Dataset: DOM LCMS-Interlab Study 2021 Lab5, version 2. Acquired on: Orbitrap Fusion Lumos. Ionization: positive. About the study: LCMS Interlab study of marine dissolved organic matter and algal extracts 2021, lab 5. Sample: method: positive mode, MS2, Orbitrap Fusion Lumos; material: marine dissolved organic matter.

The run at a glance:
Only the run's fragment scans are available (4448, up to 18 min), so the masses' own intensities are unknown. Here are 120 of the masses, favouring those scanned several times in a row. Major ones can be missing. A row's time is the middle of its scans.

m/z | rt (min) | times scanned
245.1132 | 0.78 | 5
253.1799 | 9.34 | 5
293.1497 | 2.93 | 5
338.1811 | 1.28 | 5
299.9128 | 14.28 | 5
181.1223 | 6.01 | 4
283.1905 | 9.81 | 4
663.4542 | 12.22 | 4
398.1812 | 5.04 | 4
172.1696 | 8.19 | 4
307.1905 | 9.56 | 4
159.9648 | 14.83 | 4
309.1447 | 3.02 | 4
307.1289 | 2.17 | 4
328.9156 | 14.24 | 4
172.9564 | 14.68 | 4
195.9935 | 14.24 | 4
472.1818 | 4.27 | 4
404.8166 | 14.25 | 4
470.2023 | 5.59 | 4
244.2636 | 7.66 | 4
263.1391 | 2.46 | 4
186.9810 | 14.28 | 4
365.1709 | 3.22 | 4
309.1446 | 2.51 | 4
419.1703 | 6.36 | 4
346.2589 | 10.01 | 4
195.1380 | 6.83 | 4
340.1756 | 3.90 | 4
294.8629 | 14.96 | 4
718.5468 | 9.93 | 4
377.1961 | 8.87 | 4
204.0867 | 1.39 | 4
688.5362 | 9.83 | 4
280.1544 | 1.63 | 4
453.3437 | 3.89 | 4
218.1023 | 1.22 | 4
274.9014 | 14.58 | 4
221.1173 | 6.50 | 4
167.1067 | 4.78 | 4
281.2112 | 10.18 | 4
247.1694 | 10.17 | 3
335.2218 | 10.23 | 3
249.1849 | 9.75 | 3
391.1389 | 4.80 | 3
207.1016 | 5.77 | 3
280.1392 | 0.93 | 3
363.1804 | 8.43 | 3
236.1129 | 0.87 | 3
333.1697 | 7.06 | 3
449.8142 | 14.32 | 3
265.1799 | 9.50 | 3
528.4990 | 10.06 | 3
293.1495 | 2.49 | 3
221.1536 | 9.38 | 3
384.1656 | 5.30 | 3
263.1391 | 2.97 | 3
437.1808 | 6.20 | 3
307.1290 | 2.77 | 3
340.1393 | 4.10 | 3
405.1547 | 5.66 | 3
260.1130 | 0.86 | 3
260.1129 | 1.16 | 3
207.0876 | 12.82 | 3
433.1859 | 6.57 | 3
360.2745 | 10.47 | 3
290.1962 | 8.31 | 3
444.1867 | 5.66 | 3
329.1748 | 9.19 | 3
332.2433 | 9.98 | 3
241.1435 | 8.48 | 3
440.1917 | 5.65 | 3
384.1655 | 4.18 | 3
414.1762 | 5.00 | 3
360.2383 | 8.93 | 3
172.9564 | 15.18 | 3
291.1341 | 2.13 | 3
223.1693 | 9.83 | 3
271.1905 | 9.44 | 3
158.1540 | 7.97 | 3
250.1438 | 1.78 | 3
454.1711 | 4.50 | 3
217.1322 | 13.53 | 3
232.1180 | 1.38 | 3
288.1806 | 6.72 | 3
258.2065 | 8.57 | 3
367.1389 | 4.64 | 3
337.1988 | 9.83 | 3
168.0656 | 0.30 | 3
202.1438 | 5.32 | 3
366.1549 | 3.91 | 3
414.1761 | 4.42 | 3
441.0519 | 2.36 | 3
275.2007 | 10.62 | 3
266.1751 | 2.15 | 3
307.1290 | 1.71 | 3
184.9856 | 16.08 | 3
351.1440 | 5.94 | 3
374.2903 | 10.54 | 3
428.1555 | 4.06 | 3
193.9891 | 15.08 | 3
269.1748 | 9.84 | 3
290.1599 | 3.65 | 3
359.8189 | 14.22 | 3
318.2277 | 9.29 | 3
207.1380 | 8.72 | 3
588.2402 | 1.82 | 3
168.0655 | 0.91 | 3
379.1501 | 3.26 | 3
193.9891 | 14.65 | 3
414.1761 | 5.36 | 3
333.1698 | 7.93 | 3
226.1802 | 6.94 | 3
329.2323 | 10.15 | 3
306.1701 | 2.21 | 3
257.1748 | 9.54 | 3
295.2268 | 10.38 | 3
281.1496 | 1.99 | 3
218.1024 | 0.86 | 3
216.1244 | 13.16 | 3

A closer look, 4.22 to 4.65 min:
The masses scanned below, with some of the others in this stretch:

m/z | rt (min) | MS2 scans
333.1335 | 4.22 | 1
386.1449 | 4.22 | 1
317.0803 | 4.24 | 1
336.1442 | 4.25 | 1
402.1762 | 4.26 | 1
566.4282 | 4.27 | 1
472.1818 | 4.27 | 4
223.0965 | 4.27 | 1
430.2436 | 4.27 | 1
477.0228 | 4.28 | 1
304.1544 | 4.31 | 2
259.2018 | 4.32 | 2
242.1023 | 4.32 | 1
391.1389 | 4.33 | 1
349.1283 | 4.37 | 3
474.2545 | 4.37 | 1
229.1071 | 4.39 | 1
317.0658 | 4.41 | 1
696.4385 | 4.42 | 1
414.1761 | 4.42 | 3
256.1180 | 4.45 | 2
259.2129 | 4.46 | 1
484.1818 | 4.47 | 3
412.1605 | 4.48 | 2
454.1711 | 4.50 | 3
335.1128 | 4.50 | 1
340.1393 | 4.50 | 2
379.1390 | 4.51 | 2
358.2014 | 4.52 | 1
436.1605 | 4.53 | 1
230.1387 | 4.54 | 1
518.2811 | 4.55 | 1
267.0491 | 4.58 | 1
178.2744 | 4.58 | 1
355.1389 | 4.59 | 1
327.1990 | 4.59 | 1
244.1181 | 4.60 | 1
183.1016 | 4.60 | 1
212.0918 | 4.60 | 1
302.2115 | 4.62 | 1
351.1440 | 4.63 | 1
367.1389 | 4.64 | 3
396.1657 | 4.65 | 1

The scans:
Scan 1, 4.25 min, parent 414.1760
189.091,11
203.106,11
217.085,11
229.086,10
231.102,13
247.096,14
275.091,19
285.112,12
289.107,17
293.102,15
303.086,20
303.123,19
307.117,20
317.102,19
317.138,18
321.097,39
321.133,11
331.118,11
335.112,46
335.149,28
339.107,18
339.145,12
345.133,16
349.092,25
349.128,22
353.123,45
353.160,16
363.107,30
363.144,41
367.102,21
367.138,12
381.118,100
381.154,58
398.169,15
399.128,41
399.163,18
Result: Best ion formula, uncertain: C19H28NO9+. This ion alone may not settle the call.
Peaks: 367.138: C18H23O8+; 353.160: C18H25O7+; 353.123: C17H21O8+; 349.128: C18H21O7+; 339.107: C16H19O8+; 335.149: C18H23O6+; 335.112: C17H19O7+; 331.118: C18H19O6+; 321.133: C17H21O6+; 321.097: C16H17O7+; 317.138: C18H21O5+; 317.102: C17H17O6+; 307.117: C16H19O6+; 303.123: C17H19O5+; 303.086: C16H15O6+; 293.102: C15H17O6+; 289.107: C16H17O5+; 285.112: C17H17O4+; 247.096: C14H15O4+; 231.102: C14H15O3+; 217.085: C13H13O3+; 203.106: C13H15O2+; 189.091: C12H13O2+

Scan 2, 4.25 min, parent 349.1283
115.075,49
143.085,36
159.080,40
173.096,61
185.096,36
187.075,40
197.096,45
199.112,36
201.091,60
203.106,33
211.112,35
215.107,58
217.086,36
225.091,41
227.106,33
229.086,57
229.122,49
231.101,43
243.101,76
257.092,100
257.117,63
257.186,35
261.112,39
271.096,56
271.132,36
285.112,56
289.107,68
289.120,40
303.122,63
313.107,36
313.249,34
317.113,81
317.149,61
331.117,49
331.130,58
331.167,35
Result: Best ion formula, uncertain: C18H21O7+.
Peaks: 331.117: C18H19O6+; 313.107: C18H17O5+; 303.122: C17H19O5+; 289.107: C16H17O5+; 285.112: C17H17O4+; 271.132: C17H19O3+; 271.096: C16H15O4+; 261.112: C15H17O4+; 257.117: C16H17O3+; 243.101: C15H15O3+; 231.101: C14H15O3+; 229.122: C15H17O2+; 229.086: C14H13O3+; 227.106: C15H15O2+; 225.091: C15H13O2+; 217.086: C13H13O3+; 215.107: C14H15O2+; 211.112: C15H15O+; 203.106: C13H15O2+; 201.091: C13H13O2+; 199.112: C14H15O+; 197.096: C14H13O+; 187.075: C12H11O2+; 185.096: C13H13O+; 173.096: C12H13O+; 159.080: C11H11O+; 143.085: C11H11+; 115.075: C6H11O2+

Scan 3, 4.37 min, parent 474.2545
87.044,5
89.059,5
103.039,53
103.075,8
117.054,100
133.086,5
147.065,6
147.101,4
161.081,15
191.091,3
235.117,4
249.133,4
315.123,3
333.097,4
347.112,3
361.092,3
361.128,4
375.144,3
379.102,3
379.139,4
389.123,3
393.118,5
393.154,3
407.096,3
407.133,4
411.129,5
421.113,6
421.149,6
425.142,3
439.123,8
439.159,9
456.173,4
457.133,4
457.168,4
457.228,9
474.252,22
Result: [M+NH4]+ of C19H36O12; best candidate, uncertain: COC(=O)COCCOCCOCCOCCOCCOCCOCCOCC(=O)O.
Peaks: 474.252: precursor; 457.228: C19H37O12+; 249.133: C11H21O6+; 161.081: C7H13O4+; 147.065: C6H11O4+; 133.086: C6H13O3+; 117.054: C5H9O3+; 103.075: C5H11O2+; 103.039: C4H7O3+; 89.059: C4H9O2+; 87.044: C4H7O2+
Chance of each structure for C19H36O12 [M+NH4]+: 53% COC(=O)COCCOCCOCCOCCOCCOCCOCCOCC(=O)O; 47% other

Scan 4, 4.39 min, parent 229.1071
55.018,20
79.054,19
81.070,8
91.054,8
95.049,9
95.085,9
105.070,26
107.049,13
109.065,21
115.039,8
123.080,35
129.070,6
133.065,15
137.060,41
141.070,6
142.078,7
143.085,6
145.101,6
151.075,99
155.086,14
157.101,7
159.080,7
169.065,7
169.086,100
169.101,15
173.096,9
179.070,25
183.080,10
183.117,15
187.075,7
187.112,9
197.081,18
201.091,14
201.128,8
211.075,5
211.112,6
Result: Likely formula C11H16O5 ([M+H]+, ion C11H17O5+).
Peaks: 197.081: C10H13O4+; 179.070: C10H11O3+; 169.086: C9H13O3+; 151.075: C9H11O2+; 137.060: C8H9O2+; 133.065: C9H9O+; 129.070: C10H9+; 123.080: C8H11O+; 115.039: C5H7O3+; 109.065: C7H9O+; 107.049: C7H7O+; 105.070: C8H9+; 95.085: C7H11+; 95.049: C6H7O+; 91.054: C7H7+; 81.070: C6H9+; 79.054: C6H7+; 55.018: C3H3O+

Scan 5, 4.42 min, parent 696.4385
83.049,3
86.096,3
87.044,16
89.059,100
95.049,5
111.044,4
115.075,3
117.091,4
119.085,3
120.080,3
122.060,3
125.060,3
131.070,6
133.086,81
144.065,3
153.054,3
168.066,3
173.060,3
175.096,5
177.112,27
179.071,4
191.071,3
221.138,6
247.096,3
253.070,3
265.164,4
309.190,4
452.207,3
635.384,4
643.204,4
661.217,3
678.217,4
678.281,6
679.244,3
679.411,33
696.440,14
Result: [M+NH4]+ of C30H62O16; best candidate, uncertain: HO-PEG15-OH, OCCOCCOCCOCCOCCOCCOCCOCCOCCOCCOCCOCCOCCOCCOCCO.
Peaks: 696.440: precursor; 679.411: C30H63O16+; 635.384: C28H59O15+; 221.138: C10H21O5+; 177.112: C8H17O4+; 175.096: C8H15O4+; 133.086: C6H13O3+; 131.070: C6H11O3+; 95.049: C6H7O+; 89.059: C4H9O2+; 87.044: C4H7O2+
Chance of each structure for C30H62O16 [M+NH4]+: 60% HO-PEG15-OH, OCCOCCOCCOCCOCCOCCOCCOCCOCCOCCOCCOCCOCCOCCOCCO; 40% other

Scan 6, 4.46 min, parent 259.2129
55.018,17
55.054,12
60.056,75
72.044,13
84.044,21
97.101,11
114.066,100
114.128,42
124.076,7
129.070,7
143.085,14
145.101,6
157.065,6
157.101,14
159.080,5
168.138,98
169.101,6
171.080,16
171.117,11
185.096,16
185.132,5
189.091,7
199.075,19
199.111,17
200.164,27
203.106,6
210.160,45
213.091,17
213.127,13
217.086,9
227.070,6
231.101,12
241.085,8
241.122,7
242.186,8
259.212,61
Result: Likely formula C12H26N4O2 ([M+H]+, ion C12H27N4O2+). Class: Carboxylic acids and derivatives.
Peaks: 259.212: precursor; 242.186: C12H24N3O2+; 210.160: C11H20N3O+; 200.164: C11H22NO2+; 168.138: C10H18NO+; 129.070: C10H9+; 124.076: C7H10NO+; 114.128: C7H16N+; 114.066: C4H8N3O+; 97.101: C7H13+; 84.044: C4H6NO+; 72.044: C3H6NO+; 55.054: C4H7+; 55.018: C3H3O+

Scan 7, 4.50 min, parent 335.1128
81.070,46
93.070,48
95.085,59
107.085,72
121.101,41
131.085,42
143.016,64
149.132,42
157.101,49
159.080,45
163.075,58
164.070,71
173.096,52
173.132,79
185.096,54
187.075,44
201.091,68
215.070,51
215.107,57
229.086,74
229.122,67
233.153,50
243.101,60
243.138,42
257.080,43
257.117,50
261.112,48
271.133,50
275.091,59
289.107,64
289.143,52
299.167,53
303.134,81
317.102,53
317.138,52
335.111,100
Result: Best ion formula, uncertain: C17H19O7+.
Peaks: 335.111: precursor; 317.102: C17H17O6+; 289.107: C16H17O5+; 275.091: C15H15O5+; 261.112: C15H17O4+; 257.117: C16H17O3+; 257.080: C15H13O4+; 243.101: C15H15O3+; 229.122: C15H17O2+; 229.086: C14H13O3+; 215.107: C14H15O2+; 215.070: C13H11O3+; 201.091: C13H13O2+; 187.075: C12H11O2+; 185.096: C13H13O+; 173.132: C13H17+; 173.096: C12H13O+; 163.075: C10H11O2+; 159.080: C11H11O+; 157.101: C12H13+; 131.085: C10H11+; 121.101: C9H13+; 107.085: C8H11+; 95.085: C7H11+; 93.070: C7H9+; 81.070: C6H9+
Chance of each structure for C17H18O7 [M+H]+: 10% CC(=O)OC1c2occ(C)c2C2OC(=O)C3(CCC4OC41C)OC23; 90% other

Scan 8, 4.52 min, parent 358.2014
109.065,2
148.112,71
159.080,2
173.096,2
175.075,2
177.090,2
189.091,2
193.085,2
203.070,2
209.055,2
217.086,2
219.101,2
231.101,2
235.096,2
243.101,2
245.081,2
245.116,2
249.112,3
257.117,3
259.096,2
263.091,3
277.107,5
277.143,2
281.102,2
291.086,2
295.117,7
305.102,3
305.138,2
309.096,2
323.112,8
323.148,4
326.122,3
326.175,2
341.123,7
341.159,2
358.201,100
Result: Best ion formula, uncertain: C21H28NO4+. This ion alone may not settle the call.
Peaks: 358.201: precursor; 257.117: C16H17O3+; 148.112: C10H14N+

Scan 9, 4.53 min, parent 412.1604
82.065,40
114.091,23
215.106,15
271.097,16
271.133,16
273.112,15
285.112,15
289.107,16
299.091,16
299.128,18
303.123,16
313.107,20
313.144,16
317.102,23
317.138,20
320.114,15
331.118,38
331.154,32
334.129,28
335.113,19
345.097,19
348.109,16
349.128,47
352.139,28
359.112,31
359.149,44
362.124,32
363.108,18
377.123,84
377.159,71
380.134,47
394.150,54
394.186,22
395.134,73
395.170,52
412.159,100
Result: Best ion formula, uncertain: C19H26NO9+.
Peaks: 412.159: precursor; 395.134: C19H23O9+; 380.134: C18H22NO8+; 377.123: C19H21O8+; 359.112: C19H19O7+; 352.139: C17H22NO7+; 349.128: C18H21O7+; 345.097: C18H17O7+; 335.113: C17H19O7+; 334.129: C17H20NO6+; 331.118: C18H19O6+; 317.138: C18H21O5+; 317.102: C17H17O6+; 313.107: C18H17O5+; 303.123: C17H19O5+; 299.128: C18H19O4+; 299.091: C17H15O5+; 289.107: C16H17O5+; 285.112: C17H17O4+; 273.112: C16H17O4+; 271.133: C17H19O3+; 271.097: C16H15O4+; 215.106: C14H15O2+; 114.091: C6H12NO+; 82.065: C5H8N+

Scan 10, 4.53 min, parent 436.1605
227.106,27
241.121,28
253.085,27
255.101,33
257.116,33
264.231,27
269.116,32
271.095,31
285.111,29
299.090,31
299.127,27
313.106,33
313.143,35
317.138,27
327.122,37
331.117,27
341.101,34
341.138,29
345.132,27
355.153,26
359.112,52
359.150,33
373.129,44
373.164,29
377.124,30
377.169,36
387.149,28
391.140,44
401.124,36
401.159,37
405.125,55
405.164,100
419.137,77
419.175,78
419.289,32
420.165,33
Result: Likely formula C21H22O9 ([M+NH4]+, ion C21H26NO9+).
Peaks: 373.129: C20H21O7+; 359.112: C19H19O7+; 345.132: C19H21O6+; 341.138: C20H21O5+; 341.101: C19H17O6+; 331.117: C18H19O6+; 327.122: C19H19O5+; 317.138: C18H21O5+; 313.143: C19H21O4+; 313.106: C18H17O5+; 299.127: C18H19O4+; 299.090: C17H15O5+; 285.111: C17H17O4+; 271.095: C16H15O4+; 269.116: C17H17O3+; 257.116: C16H17O3+; 255.101: C16H15O3+; 253.085: C16H13O3+; 241.121: C16H17O2+; 227.106: C15H15O2+

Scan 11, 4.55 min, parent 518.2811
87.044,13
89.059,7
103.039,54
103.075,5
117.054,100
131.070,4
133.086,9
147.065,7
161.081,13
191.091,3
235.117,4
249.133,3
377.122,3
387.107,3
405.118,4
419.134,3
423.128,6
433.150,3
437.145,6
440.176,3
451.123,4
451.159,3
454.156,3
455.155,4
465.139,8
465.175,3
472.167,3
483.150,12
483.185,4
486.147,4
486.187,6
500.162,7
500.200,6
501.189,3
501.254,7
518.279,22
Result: Tentatively COC(=O)COCCOCCOCCOCCOCCOCCOCCOCCOCC(=O)O or a related isomer (C21H40O13, [M+NH4]+). Class: Carboxylic acids and derivatives.
Peaks: 518.279: precursor; 501.254: C21H41O13+; 161.081: C7H13O4+; 147.065: C6H11O4+; 133.086: C6H13O3+; 117.054: C5H9O3+; 103.075: C5H11O2+; 103.039: C4H7O3+; 89.059: C4H9O2+; 87.044: C4H7O2+
Chance of each structure for C21H40O13 [M+NH4]+: 35% COC(=O)COCCOCCOCCOCCOCCOCCOCCOCCOCC(=O)O; 65% other

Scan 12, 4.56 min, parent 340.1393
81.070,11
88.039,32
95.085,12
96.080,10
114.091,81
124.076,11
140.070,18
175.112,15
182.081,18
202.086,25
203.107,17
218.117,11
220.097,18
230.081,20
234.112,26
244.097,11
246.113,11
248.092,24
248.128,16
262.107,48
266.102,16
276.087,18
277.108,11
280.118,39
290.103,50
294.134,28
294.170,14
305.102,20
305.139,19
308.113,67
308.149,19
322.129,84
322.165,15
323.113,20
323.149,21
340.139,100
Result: Likely formula C16H21NO7 ([M+H]+, ion C16H22NO7+).
Peaks: 340.139: precursor; 323.113: C16H19O7+; 308.113: C15H18NO6+; 305.102: C16H17O6+; 290.103: C15H16NO5+; 280.118: C14H18NO5+; 277.108: C15H17O5+; 276.087: C14H14NO5+; 266.102: C13H16NO5+; 262.107: C14H16NO4+; 248.128: C14H18NO3+; 248.092: C13H14NO4+; 246.113: C14H16NO3+; 244.097: C14H14NO3+; 234.112: C13H16NO3+; 230.081: C13H12NO3+; 220.097: C12H14NO3+; 218.117: C13H16NO2+; 203.107: C13H15O2+; 202.086: C12H12NO2+; 182.081: C9H12NO3+; 175.112: C12H15O+; 140.070: C7H10NO2+; 124.076: C7H10NO+; 114.091: C6H12NO+; 96.080: C6H10N+; 95.085: C7H11+; 88.039: C3H6NO2+; 81.070: C6H9+

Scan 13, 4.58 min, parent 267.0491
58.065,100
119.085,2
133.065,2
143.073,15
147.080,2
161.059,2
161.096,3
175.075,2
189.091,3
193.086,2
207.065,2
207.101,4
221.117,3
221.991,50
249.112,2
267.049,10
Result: Tentatively 5-Bromo-DMT, CN(C)CCc1c[nH]c2ccc(Br)cc12 or a related isomer (C12H15BrN2, [M+H]+). Class: Indoles and derivatives.
Peaks: 267.049: precursor; 221.991: C10H9BrN+; 143.073: C10H9N+•; 58.065: C3H8N+
Chance of each structure for C12H15BrN2 [M+H]+: 35% 5-Bromo-DMT, CN(C)CCc1c[nH]c2ccc(Br)cc12; 5% 2-(6-bromo-1H-indol-3-yl)-N,N-dimethylethanamine, CN(C)CCc1c[nH]c2cc(Br)ccc12; 60% other

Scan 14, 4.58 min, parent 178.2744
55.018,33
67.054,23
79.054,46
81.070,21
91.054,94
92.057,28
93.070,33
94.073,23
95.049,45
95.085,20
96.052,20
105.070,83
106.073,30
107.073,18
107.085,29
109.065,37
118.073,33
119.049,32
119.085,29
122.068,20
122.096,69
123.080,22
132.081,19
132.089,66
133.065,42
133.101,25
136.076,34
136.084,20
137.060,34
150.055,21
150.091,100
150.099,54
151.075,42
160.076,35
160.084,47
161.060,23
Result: Unknown.

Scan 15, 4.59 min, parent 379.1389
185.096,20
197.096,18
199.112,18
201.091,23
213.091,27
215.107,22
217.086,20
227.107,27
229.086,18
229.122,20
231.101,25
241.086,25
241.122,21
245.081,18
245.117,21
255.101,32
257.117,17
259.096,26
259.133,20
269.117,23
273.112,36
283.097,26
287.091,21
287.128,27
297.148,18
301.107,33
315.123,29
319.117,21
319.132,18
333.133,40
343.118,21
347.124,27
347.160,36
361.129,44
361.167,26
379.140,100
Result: Likely formula C19H22O8 ([M+H]+, ion C19H23O8+).
Peaks: 379.140: precursor; 343.118: C19H19O6+; 333.133: C18H21O6+; 319.117: C17H19O6+; 315.123: C18H19O5+; 301.107: C17H17O5+; 287.128: C17H19O4+; 287.091: C16H15O5+; 283.097: C17H15O4+; 273.112: C16H17O4+; 269.117: C17H17O3+; 259.133: C16H19O3+; 259.096: C15H15O4+; 257.117: C16H17O3+; 255.101: C16H15O3+; 245.117: C15H17O3+; 245.081: C14H13O4+; 241.122: C16H17O2+; 241.086: C15H13O3+; 231.101: C14H15O3+; 229.122: C15H17O2+; 229.086: C14H13O3+; 227.107: C15H15O2+; 217.086: C13H13O3+; 215.107: C14H15O2+; 213.091: C14H13O2+; 201.091: C13H13O2+; 199.112: C14H15O+; 197.096: C14H13O+; 185.096: C13H13O+

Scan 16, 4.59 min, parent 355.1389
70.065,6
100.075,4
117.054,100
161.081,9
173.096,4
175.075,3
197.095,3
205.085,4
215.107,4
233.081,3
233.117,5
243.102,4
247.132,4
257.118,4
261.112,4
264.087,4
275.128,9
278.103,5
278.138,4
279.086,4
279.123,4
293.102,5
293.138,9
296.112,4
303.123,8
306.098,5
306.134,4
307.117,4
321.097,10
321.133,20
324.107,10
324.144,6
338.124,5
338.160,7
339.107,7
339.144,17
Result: Likely formula C17H22O8 ([M+H]+, ion C17H23O8+).
Peaks: 339.107: C16H19O8+; 321.097: C16H17O7+; 293.138: C16H21O5+; 293.102: C15H17O6+; 279.123: C15H19O5+; 275.128: C16H19O4+; 261.112: C15H17O4+; 257.118: C16H17O3+; 233.117: C14H17O3+; 215.107: C14H15O2+; 161.081: C7H13O4+; 117.054: C5H9O3+

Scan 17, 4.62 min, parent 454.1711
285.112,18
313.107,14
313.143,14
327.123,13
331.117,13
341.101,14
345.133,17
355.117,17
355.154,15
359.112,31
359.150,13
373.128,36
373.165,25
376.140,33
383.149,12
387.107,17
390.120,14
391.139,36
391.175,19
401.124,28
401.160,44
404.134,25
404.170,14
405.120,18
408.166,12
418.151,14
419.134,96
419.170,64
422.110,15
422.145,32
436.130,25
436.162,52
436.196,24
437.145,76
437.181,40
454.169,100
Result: The ion is C21H28NO10+.

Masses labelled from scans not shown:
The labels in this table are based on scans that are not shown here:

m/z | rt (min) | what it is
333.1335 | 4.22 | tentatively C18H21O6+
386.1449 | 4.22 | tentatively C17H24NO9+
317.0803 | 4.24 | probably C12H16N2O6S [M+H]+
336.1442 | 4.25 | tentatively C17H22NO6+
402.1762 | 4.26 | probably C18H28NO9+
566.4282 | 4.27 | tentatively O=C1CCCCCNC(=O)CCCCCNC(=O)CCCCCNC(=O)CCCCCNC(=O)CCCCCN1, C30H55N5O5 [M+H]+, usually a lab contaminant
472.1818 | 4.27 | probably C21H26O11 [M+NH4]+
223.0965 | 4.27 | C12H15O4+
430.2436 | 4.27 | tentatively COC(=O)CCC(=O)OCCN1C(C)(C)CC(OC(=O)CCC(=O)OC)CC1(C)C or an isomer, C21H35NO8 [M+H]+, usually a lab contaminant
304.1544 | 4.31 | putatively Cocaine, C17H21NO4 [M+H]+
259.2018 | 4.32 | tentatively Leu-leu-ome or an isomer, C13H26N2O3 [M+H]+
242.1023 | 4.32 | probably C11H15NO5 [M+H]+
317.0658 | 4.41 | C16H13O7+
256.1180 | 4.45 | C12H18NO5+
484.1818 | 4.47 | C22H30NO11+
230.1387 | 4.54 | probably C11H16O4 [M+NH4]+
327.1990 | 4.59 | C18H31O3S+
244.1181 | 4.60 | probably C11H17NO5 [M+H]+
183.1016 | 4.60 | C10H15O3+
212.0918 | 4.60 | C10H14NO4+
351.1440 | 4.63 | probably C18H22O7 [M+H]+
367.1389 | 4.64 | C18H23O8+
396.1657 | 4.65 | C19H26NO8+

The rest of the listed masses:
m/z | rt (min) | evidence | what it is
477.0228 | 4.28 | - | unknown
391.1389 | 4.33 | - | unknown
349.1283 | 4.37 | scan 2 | tentatively C18H21O7+
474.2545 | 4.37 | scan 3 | tentatively COC(=O)COCCOCCOCCOCCOCCOCCOCCOCC(=O)O, C19H36O12 [M+NH4]+, usually a lab contaminant
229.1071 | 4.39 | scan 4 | probably C11H16O5 [M+H]+
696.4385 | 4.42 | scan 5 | tentatively HO-PEG15-OH, C30H62O16 [M+NH4]+, usually a lab contaminant
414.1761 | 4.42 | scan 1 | tentatively C19H28NO9+
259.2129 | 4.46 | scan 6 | probably C12H26N4O2 [M+H]+
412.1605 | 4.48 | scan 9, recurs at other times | tentatively C19H26NO9+ (perhaps background, or a peak's tail)
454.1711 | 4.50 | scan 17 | probably C21H28NO10+
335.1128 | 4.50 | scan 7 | tentatively C17H19O7+
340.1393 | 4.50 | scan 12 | probably C16H21NO7 [M+H]+
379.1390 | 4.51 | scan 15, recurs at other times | probably C19H22O8 [M+H]+ (perhaps background, or a peak's tail)
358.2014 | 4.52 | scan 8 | tentatively C21H28NO4+
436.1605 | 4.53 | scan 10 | probably C21H22O9 [M+NH4]+
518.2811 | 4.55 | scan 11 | tentatively COC(=O)COCCOCCOCCOCCOCCOCCOCCOCCOCC(=O)O or an isomer, C21H40O13 [M+NH4]+, usually a lab contaminant
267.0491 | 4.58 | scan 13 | tentatively 5-Bromo-DMT or an isomer, C12H15BrN2 [M+H]+
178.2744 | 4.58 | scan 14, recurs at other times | unknown (perhaps background, or a peak's tail)
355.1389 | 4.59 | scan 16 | probably C17H22O8 [M+H]+
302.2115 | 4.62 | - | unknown